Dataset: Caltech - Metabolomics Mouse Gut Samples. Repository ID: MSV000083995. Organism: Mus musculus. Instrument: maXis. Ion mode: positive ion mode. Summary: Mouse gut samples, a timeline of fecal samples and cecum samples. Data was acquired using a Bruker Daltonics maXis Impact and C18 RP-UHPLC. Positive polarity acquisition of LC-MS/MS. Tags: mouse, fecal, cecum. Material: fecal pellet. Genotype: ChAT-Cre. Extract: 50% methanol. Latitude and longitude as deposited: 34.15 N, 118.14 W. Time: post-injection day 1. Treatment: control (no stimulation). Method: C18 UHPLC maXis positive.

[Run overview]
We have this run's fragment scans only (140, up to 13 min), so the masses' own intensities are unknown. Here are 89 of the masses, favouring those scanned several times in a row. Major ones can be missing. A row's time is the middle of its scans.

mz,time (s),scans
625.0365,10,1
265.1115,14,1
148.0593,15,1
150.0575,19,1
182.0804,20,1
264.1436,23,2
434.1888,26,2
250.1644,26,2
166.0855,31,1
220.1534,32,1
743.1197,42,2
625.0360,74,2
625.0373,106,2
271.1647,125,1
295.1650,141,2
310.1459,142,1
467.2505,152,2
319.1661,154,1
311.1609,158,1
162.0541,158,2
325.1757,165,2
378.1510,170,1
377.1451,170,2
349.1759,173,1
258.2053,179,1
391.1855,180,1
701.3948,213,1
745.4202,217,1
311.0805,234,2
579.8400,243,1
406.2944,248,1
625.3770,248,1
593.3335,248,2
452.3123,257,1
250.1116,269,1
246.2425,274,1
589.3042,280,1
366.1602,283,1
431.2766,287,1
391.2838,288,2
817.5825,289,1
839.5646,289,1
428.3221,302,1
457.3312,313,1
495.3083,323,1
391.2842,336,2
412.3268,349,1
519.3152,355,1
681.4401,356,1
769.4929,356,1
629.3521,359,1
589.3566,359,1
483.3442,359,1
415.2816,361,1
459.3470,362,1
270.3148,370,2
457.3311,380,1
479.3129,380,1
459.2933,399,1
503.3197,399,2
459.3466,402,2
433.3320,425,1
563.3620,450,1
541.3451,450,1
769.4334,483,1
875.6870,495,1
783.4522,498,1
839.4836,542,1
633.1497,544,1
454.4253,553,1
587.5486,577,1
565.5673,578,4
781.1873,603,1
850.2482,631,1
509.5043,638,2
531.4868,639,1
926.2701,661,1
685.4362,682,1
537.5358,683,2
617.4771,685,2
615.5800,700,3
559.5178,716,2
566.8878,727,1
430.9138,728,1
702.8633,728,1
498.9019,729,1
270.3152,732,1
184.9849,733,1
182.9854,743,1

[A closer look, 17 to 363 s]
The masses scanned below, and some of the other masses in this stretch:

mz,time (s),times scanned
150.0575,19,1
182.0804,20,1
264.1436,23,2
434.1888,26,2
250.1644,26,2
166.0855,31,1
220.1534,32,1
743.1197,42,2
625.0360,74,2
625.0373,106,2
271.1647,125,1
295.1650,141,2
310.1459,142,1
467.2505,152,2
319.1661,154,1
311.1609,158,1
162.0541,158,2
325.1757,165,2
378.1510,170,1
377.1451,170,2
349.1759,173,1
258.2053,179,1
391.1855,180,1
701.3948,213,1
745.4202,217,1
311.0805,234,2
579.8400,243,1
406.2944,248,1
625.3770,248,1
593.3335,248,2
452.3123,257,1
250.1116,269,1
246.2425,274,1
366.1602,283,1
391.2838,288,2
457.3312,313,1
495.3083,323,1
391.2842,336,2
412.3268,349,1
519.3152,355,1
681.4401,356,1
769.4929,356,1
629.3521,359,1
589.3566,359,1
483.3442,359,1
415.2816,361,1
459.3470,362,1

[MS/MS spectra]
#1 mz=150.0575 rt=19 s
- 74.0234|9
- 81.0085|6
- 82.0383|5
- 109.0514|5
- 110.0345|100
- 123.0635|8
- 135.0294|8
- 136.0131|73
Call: Tentative composition C5H12NO2S+. Some main peaks are unassigned, so the spectrum may be mixed.

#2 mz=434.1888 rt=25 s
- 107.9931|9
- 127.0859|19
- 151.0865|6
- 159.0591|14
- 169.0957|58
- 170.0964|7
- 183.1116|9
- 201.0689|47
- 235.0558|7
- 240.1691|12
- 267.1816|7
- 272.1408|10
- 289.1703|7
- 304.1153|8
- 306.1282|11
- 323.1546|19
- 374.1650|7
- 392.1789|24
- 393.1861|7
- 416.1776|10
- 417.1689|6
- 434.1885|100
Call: Likely formula C17H31N5O4S2 ([M+H]+, ion C17H32N5O4S2+). A better scan would help confirm this. Estimated probability 0.81.
Assigned peaks:
  107.9931 C2H6NS2+
  127.0859 C6H11N2O+
  151.0865 C8H11N2O+
  169.0957 C8H13N2O2+
  183.1116 C9H15N2O2+
  240.1691 C12H22N3O2+
  272.1408 C12H22N3O2S+
  306.1282 C12H24N3O2S2+
  323.1546 C12H27N4O2S2+
  374.1650 C15H28N5O2S2+ loss of C2H4O2
  416.1776 C17H30N5O3S2+ loss of H2O
  434.1885 precursor

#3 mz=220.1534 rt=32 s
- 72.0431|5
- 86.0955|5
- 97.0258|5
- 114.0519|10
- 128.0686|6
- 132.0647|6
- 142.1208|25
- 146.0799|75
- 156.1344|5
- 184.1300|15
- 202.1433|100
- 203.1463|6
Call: [M+H]+ of C10H21NO4; best candidate, uncertain: Miglustat, CCCCN1CC(O)C(O)C(O)C1CO. Estimated probability 0.52.
Assigned peaks:
  72.0431 C3H6NO+
  86.0955 C5H12N+
  132.0647 C5H10NO3+ loss of C5H12O
  142.1208 C8H16NO+ loss of C2H6O3
  146.0799 C6H12NO3+ loss of C4H10O
  202.1433 C10H20NO3+ loss of H2O
Structure candidates for C10H21NO4 [M+H]+, most likely first:
  Miglustat, CCCCN1CC(O)C(O)C(O)C1CO (0.52)
  CCCCCN1CC(O)C(O)C(O)C1O (in silico) (0.04)
  other (0.44)

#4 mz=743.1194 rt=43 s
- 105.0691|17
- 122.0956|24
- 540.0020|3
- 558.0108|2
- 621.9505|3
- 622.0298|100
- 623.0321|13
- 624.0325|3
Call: By mass alone: 122.0956 C8H12N+, 105.0691 C8H9+.

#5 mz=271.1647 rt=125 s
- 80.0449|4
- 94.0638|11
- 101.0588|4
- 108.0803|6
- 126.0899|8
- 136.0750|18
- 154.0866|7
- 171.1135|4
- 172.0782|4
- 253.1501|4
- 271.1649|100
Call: Tentative composition C13H23N2O4+. A better scan would help confirm this. Estimated probability 0.80.
Assigned peaks:
  94.0638 C6H8N+
  101.0588 C5H9O2+
  108.0803 C7H10N+
  126.0899 C7H12NO+
  136.0750 C8H10NO+
  271.1649 precursor

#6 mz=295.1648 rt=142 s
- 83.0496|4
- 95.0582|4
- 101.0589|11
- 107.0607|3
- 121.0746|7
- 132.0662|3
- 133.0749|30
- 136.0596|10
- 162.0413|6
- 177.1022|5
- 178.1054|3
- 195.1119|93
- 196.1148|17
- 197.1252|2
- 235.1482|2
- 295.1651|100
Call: Tentative composition C15H23N2O4+. Estimated probability 0.61.
Assigned peaks:
  83.0496 C5H7O+
  101.0589 C5H9O2+
  121.0746 C7H9N2+
  133.0749 C8H9N2+
  136.0596 C4H10NO4+
  177.1022 C10H13N2O+
  195.1119 C10H15N2O2+
  295.1651 precursor

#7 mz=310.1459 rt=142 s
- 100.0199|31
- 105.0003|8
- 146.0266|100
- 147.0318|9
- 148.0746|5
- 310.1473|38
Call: Tentative composition C16H24NO3S+. Estimated probability 0.51.
Assigned peaks:
  100.0199 C4H6NS+
  105.0003 C3H5O2S+
  146.0266 C5H8NO2S+
  148.0746 C9H10NO+
  310.1473 precursor
Structure candidates for C16H23NO3S [M+H]+, most likely first:
  CCC(C)(C)c1ccc(OCC2NC(C(=O)O)CS2)cc1 (0.16)
  Cc1ccc(C(C)(C)C)c(OCC2NC(C(=O)O)CS2)c1 (0.06)
  other (0.78)

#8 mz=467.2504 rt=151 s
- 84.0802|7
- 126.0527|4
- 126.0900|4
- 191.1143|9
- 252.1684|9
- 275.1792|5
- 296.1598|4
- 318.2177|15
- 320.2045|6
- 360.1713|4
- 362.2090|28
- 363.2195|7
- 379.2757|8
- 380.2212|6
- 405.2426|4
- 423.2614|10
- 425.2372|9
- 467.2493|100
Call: Likely formula C22H34N4O7 ([M+H]+, ion C22H35N4O7+). Estimated probability 0.82. Likely class: Carboxylic acids and derivatives.
Assigned peaks:
  84.0802 C5H10N+
  126.0527 C4H6N4O+•
  126.0900 C7H12NO+
  252.1684 C13H22N3O2+
  320.2045 C15H30NO6+
  363.2195 C15H31N4O6+
  425.2372 C20H33N4O6+ loss of C2H2O
  467.2493 precursor
Structure candidates for C22H34N4O7 [M+H]+, most likely first:
  CC(=O)NC(CCCCN=c1ccn(CCCCC(NC(C)=O)C(=O)O)c(C)c1O)C(=O)O (0.30)
  other (0.70)

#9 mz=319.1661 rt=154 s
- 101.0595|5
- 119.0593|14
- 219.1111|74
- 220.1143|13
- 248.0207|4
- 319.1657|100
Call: By mass alone: 119.0593 C7H7N2+, 101.0595 C5H9O2+. Candidate ion formulas, none certain: C17H23N2O4+ 0.15.

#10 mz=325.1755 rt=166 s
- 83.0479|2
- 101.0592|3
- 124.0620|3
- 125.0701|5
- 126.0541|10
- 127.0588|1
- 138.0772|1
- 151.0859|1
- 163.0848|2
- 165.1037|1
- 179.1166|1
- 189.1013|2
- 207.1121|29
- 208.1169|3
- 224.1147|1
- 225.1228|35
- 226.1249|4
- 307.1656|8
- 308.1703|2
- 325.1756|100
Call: Tentative composition C16H25N2O5+. The call may need more than this one scan. Estimated probability 0.65.
Assigned peaks:
  83.0479 C5H7O+
  101.0592 C5H9O2+
  125.0701 C6H9N2O+
  126.0541 C6H8NO2+
  163.0848 C9H11N2O+
  189.1013 C11H13N2O+
  207.1121 C11H15N2O2+
  225.1228 C11H17N2O3+
  325.1756 precursor

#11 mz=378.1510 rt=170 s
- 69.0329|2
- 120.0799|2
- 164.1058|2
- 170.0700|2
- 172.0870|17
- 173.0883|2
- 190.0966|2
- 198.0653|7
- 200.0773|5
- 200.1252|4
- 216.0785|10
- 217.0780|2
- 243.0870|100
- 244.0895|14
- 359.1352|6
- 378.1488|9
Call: [M+H]+ of C17H20N4O6; best candidate, uncertain: Riboflavin, Cc1cc2nc3c(=O)[nH]c(=O)nc-3n(CC(O)C(O)C(O)CO)c2cc1C. What was isolated is the M+1 isotope of that ion. Estimated probability 0.66.

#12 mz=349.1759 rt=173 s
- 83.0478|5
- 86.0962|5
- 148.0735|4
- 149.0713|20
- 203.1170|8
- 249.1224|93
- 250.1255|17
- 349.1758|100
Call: Tentative composition C18H25N2O5+. A better scan would help confirm this. Estimated probability 0.70.
Assigned peaks:
  83.0478 C5H7O+
  86.0962 C5H12N+
  148.0735 C9H10NO+
  203.1170 C12H15N2O+
  249.1224 C13H17N2O3+
  349.1758 precursor

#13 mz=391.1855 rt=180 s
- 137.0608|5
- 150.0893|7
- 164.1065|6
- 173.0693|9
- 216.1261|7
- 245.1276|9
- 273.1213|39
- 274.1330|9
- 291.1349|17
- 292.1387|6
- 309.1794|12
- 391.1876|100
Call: Losses from the precursor: C6H10O4 to 245.1276. By mass alone: 164.1065 C10H14NO+.

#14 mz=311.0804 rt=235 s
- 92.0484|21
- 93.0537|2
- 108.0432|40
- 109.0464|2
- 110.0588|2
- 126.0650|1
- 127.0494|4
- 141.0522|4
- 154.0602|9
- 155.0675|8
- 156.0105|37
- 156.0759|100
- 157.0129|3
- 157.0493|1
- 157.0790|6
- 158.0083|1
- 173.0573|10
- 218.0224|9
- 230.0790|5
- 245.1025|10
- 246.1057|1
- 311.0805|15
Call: Likely Sulfadimethoxine, COc1cc(NS(=O)(=O)c2ccc(N)cc2)nc(OC)n1 (C12H14N4O4S, [M+H]+). Estimated probability 0.79. Likely class: Benzene and substituted derivatives.
Assigned peaks:
  92.0484 C6H6N+ (*c1ccc(N)cc1)
  108.0432 C6H6NO+
  127.0494 C5H7N2O2+
  154.0602 C6H8N3O2+ (*Nc1cc(OC)nc(OC)n1)
  156.0105 C6H6NO2S+ (*S(=O)(=O)c1ccc(N)cc1)
  156.0759 C6H10N3O2+ (*Nc1cc(OC)nc(OC)n1)
  218.0224 C6H8N3O4S+ (*S(=O)(=O)Nc1cc(OC)nc(OC)n1)
  245.1025 C12H13N4O2+ loss of H2O2S
  311.0805 precursor
Structure candidates for C12H14N4O4S [M+H]+, most likely first:
  Sulfadimethoxine, COc1cc(NS(=O)(=O)c2ccc(N)cc2)nc(OC)n1 (0.79)
  sulphamoprine, COc1cc(OC)nc(NS(=O)(=O)c2ccc(N)cc2)n1 (0.09)
  Sulfadoxine, COc1ncnc(NS(=O)(=O)c2ccc(N)cc2)c1OC (0.05)
  other (0.07)

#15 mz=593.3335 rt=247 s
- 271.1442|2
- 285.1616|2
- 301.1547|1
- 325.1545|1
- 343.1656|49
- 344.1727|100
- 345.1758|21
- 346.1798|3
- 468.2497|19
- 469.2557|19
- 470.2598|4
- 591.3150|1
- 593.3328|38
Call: Likely formula C33H44N4O6 ([M+H]+, ion C33H45N4O6+). Estimated probability 0.74. Likely class: Tetrapyrroles and derivatives.
Assigned peaks:
  343.1656 C24H23O2+
  344.1727 C22H22N3O+
  468.2497 C31H34NO3+
  469.2557 C28H37O6+
  593.3328 precursor
Structure candidates for C33H44N4O6 [M+H]+, most likely first:
  CCC1=C(C)C(Cc2[nH]c(C=C3N=C(CC4NC(=O)C(C)C4CC)C(C)=C3CCC(=O)O)c(CCC(=O)O)c2C)NC1=O (in silico) (0.16)
  other (0.84)

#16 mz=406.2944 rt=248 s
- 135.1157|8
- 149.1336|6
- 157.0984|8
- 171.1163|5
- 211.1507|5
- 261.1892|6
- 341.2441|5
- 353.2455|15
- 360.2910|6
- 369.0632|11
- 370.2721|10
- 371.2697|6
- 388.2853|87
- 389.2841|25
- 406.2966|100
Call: Losses from the precursor: 2 H2O to 370.2721. By mass alone: 171.1163 C13H15+, 135.1157 C10H15+.

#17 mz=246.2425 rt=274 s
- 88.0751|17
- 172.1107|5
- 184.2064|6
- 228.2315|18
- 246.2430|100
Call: Likely formula C14H31NO2 ([M+H]+, ion C14H32NO2+). Estimated probability 0.84.
Assigned peaks:
  88.0751 C4H10NO+
  228.2315 C14H30NO+ loss of H2O
  246.2430 precursor
Structure candidates, most likely first:
  Myristic acid, CCCCCCCCCCCCCC(=O)O as [M+NH4]+ (0.13)
  CCCCCCCCCCOCC(O)CNC as [M+H]+ (in silico) (0.06)
  3-(undecylamino)propane-1,2-diol, CCCCCCCCCCCNCC(O)CO as [M+H]+ (0.05)
  other (0.76)

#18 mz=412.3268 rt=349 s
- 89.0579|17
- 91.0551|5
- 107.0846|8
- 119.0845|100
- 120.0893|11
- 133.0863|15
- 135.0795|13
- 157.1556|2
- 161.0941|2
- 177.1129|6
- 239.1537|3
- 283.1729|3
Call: [M+NH4]+ of C20H42O7; best candidate, uncertain: CCCCCCCCOCCOCCOCCOCCOCCOCCO. Estimated probability 0.55. Likely class: Organooxygen compounds.
Assigned peaks:
  89.0579 C4H9O2+
  107.0846 C8H11+
  119.0845 C9H11+
  135.0795 C9H11O+
Structure candidates for C20H42O7 [M+NH4]+, most likely first:
  CCCCCCCCOCCOCCOCCOCCOCCOCCO (0.55)
  other (0.45)

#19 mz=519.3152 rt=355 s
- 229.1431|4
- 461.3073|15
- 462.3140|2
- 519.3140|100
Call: [M+Na]+ of C24H48O10; best candidate, uncertain: CCCCCCCCOCCOCCOCCOCCOCCOCCOCCOCC(=O)O. A better scan would help confirm this. Estimated probability 0.54.
Assigned peaks:
  229.1431 C12H21O4+
  519.3140 precursor
Structure candidates for C24H48O10 [M+Na]+, most likely first:
  CCCCCCCCOCCOCCOCCOCCOCCOCCOCCOCC(=O)O (0.54)
  other (0.46)

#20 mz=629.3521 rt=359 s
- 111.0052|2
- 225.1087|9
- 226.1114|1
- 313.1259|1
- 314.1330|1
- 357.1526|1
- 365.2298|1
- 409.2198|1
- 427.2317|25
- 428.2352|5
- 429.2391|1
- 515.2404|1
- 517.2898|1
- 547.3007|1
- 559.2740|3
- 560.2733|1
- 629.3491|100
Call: Tentative composition C30H54NaO12+. Estimated probability 0.76.
Assigned peaks:
  111.0052 C3H4NaO3+
  225.1087 C10H18NaO4+
  357.1526 C17H25O8+
  409.2198 C20H34NaO7+
  427.2317 C22H35O8+
  629.3491 precursor

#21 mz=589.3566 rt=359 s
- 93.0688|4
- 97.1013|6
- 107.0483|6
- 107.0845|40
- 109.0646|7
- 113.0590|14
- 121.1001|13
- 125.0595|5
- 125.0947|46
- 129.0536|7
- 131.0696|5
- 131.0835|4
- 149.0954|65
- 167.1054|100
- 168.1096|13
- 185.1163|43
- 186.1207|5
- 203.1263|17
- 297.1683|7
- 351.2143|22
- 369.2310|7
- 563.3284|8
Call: By mass alone: 121.1001 C9H13+, 109.0646 C7H9O+, 107.0845 C8H11+, 97.1013 C7H13+. Candidate ion formulas, none certain: C30H53O11+ 0.31.

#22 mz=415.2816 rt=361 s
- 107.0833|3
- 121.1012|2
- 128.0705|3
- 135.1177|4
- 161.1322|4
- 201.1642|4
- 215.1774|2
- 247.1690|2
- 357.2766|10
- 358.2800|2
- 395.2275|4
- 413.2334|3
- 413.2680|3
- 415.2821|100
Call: Likely ChenoDeoxyCholic acid, CC(CCC(=O)O)C1CCC2C3C(O)CC4CC(O)CCC4(C)C3CCC12C or a close isomer (C24H40O4, [M+Na]+). Estimated probability 0.76. Likely class: Steroids and steroid derivatives.
Assigned peaks:
  121.1012 C9H13+
  161.1322 C12H17+
  215.1774 C16H23+
  247.1690 C16H23O2+
  415.2821 precursor

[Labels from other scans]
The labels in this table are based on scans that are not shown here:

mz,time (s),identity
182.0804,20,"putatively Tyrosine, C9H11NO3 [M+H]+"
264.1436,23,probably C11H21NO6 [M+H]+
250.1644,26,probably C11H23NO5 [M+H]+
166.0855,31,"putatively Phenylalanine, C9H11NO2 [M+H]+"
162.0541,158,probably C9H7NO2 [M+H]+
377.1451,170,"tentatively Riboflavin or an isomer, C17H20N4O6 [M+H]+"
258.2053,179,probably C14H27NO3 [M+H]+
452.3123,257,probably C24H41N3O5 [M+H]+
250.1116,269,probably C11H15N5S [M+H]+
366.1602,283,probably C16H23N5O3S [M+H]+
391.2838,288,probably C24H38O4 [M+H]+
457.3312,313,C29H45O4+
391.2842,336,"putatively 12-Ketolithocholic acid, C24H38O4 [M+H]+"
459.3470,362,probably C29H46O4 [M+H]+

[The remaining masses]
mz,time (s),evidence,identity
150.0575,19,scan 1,tentatively C5H12NO2S+ (the spectrum may be mixed)
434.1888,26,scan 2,probably C17H31N5O4S2 [M+H]+
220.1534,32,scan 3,"tentatively Miglustat, C10H21NO4 [M+H]+"
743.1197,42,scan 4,unknown
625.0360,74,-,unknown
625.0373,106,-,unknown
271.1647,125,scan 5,tentatively C13H23N2O4+
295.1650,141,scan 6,tentatively C15H23N2O4+
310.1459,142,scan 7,tentatively C16H24NO3S+
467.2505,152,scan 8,probably C22H34N4O7 [M+H]+
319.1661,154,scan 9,unknown
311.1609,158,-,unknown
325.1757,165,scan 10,tentatively C16H25N2O5+
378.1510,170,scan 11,perhaps an isotope peak of C17H21N4O6+
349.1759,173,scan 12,tentatively C18H25N2O5+
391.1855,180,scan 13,unknown
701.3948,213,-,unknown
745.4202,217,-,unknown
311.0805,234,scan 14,"likely Sulfadimethoxine, C12H14N4O4S [M+H]+, often an added standard"
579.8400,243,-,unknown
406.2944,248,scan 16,unknown
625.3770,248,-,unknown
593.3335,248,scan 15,probably C33H44N4O6 [M+H]+
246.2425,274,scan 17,probably C14H31NO2 [M+H]+
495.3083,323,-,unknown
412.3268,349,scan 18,"tentatively CCCCCCCCOCCOCCOCCOCCOCCOCCO, C20H42O7 [M+NH4]+, usually a lab contaminant"
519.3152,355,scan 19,"tentatively CCCCCCCCOCCOCCOCCOCCOCCOCCOCCOCC(=O)O, C24H48O10 [M+Na]+, usually a lab contaminant"
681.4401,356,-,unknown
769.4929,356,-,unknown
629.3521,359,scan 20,tentatively C30H54NaO12+
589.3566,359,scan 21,unknown
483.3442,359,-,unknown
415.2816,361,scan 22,"likely ChenoDeoxyCholic acid or an isomer, C24H40O4 [M+Na]+"